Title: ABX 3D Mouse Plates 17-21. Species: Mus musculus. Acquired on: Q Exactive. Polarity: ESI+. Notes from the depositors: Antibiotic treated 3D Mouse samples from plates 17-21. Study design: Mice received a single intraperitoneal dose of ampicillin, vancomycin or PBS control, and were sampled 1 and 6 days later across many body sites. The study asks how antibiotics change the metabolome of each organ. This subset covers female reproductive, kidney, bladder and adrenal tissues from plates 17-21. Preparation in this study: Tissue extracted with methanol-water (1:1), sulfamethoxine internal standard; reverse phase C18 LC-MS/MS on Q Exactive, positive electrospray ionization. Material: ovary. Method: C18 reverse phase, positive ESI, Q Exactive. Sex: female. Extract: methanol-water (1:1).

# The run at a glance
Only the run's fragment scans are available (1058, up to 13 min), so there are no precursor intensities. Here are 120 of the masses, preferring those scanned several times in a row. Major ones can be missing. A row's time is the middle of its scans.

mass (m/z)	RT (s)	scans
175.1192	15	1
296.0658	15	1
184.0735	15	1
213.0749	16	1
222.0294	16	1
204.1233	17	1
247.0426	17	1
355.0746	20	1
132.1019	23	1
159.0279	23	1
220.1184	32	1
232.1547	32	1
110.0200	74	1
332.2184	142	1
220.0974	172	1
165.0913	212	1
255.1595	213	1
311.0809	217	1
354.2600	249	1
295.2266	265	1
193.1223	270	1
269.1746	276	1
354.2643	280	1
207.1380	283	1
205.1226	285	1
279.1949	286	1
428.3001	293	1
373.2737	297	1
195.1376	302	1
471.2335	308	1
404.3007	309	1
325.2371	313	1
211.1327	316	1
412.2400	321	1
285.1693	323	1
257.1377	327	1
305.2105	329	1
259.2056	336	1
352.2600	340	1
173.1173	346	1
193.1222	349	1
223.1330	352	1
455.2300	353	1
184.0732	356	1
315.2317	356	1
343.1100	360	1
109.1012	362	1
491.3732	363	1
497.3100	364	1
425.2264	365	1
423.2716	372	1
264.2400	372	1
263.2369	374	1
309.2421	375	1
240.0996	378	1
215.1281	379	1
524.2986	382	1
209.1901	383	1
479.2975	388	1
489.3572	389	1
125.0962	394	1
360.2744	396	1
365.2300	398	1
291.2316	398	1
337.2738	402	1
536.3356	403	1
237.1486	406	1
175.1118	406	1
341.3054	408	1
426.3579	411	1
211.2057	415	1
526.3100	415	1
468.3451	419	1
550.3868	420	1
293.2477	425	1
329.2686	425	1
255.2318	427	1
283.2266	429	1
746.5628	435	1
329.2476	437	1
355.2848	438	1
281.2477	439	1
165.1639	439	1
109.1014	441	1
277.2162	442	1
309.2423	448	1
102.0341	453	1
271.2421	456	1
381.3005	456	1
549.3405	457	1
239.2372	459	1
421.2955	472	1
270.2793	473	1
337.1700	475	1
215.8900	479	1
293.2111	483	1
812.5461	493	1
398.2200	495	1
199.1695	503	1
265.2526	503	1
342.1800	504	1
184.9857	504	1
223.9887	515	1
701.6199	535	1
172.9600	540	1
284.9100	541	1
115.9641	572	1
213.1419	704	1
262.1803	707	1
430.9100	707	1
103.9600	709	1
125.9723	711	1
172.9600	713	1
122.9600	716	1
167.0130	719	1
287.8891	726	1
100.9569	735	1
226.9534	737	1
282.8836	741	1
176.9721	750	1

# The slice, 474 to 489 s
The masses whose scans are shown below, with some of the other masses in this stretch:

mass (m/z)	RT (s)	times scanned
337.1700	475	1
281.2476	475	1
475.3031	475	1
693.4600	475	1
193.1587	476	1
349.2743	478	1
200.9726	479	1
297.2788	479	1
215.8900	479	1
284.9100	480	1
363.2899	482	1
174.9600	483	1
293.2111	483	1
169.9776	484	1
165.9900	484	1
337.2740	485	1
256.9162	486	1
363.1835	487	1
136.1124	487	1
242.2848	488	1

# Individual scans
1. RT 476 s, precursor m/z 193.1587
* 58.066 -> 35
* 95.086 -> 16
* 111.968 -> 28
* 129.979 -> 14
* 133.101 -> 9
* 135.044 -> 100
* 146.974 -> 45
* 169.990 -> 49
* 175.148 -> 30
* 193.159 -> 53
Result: Best ion formula, uncertain: C13H21O+. Some main peaks are unassigned, so the spectrum may be mixed.

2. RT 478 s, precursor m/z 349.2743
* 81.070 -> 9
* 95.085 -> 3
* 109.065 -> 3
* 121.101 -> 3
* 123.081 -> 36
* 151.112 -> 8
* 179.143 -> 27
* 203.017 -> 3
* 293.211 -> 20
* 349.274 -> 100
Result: C22H37O3+; most likely C22H36O3 as [M+H]+. No structure assigned.
Ranked candidates for C22H36O3 [M+H]+:
- 12,15-Epoxy-13,14-dimethyleicosa-10,12,14-trienoic acid, CCCCCc1oc(C=CCCCCCCCCC(=O)O)c(C)c1C (31%)
- other (69%)
Peak formulas, by exact mass:
- 81.070 C6H9+
- 95.085 C7H11+
- 109.065 C7H9O+
- 121.101 C9H13+
- 123.081 C8H11O+
- 151.112 C10H15O+
- 179.143 C12H19O+
- 293.211 C18H29O3+ (loss of C4H8)
- 349.274 precursor

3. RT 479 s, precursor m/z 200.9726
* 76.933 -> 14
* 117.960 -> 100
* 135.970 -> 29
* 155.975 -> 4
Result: Reads as inorganic or metal-containing ion.

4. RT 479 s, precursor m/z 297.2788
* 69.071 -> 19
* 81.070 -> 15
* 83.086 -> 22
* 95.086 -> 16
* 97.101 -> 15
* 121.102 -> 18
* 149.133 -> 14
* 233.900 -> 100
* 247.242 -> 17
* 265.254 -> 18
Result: Best ion formula, uncertain: C19H37O2+. This ion alone may not settle the call.
Peak formulas, by exact mass:
- 69.071 C5H9+
- 81.070 C6H9+
- 83.086 C6H11+
- 95.086 C7H11+
- 97.101 C7H13+
- 121.102 C9H13+
- 149.133 C11H17+
- 247.242 C18H31+

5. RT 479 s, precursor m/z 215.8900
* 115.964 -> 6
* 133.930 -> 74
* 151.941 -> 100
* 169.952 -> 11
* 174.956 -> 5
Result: Reads as inorganic or metal-containing ion.

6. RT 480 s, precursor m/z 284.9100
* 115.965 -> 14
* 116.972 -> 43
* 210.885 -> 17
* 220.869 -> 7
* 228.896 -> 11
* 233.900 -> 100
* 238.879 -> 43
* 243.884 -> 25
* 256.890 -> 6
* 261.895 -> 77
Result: Reads as inorganic or metal-containing ion.

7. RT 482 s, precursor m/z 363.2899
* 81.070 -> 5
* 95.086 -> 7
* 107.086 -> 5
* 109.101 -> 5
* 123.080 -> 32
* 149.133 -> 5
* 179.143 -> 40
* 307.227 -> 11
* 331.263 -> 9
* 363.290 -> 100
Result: [M+H]+ of C23H38O3; a weak lead is methyl 11-(3,4-dimethyl-5-pentylfuran-2-yl)undec-10-enoate, CCCCCc1oc(C=CCCCCCCCCC(=O)OC)c(C)c1C or something close to it. Class: Fatty Acyls.
Peak formulas, by exact mass:
- 81.070 C6H9+
- 95.086 C7H11+
- 107.086 C8H11+
- 109.101 C8H13+
- 123.080 C8H11O+
- 149.133 C11H17+
- 179.143 C12H19O+
- 307.227 C19H31O3+ (loss of C4H8)
- 331.263 C22H35O2+ (loss of CH4O)
- 363.290 precursor

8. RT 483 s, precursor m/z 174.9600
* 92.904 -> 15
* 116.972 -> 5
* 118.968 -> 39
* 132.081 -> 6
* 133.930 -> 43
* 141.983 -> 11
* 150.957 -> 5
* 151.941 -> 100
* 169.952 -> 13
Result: Reads as inorganic or metal-containing ion.

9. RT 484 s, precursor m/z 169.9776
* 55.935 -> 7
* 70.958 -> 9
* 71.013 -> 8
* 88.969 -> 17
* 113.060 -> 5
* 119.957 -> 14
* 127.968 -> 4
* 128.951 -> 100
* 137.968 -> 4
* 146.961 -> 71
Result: Reads as inorganic or metal-containing ion.

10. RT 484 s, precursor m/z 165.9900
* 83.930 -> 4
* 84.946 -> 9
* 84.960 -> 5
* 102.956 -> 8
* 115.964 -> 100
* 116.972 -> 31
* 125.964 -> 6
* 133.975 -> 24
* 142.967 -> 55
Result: Reads as inorganic or metal-containing ion.

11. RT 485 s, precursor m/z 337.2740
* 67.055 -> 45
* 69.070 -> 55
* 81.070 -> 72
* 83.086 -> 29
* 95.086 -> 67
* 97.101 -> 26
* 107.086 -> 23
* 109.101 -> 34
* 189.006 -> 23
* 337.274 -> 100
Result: Tentatively the lipid MG 18:2 (C21H38O4, [M+H-H2O]+).
Peak formulas, by exact mass:
- 67.055 C5H7+
- 69.070 C5H9+
- 81.070 C6H9+
- 83.086 C6H11+
- 95.086 C7H11+
- 97.101 C7H13+
- 107.086 C8H11+
- 109.101 C8H13+
- 337.274 precursor

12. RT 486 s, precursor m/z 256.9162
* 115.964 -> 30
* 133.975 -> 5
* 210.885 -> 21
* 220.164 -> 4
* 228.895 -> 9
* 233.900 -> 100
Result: Reads as inorganic or metal-containing ion.

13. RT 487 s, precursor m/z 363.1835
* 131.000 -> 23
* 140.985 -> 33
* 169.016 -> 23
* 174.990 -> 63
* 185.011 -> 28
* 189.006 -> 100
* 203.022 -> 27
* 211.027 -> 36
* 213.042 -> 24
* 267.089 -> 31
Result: Reads as metal adduct ion.

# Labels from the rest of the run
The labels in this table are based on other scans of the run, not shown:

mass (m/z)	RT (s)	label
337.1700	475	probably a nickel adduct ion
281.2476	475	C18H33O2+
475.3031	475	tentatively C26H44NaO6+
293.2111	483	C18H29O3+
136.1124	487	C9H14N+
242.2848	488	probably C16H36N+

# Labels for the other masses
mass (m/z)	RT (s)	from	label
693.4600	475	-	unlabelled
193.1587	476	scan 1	tentatively C13H21O+ (the spectrum may be mixed)
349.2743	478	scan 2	probably C22H36O3 [M+H]+
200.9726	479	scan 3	probably an inorganic or metal-containing ion
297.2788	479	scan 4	tentatively C19H37O2+
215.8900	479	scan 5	probably an inorganic or metal-containing ion
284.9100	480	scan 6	probably an inorganic or metal-containing ion
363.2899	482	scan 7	tentatively methyl 11-(3,4-dimethyl-5-pentylfuran-2-yl)undec-10-enoate or an isomer, C23H38O3 [M+H]+
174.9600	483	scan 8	probably an inorganic or metal-containing ion
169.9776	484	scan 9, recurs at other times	probably an inorganic or metal-containing ion (perhaps background, or a peak's tail)
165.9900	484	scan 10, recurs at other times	probably an inorganic or metal-containing ion (perhaps background, or a peak's tail)
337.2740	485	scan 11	tentatively MG 18:2, C21H38O4 [M+H-H2O]+
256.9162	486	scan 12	probably an inorganic or metal-containing ion
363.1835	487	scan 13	probably a metal adduct ion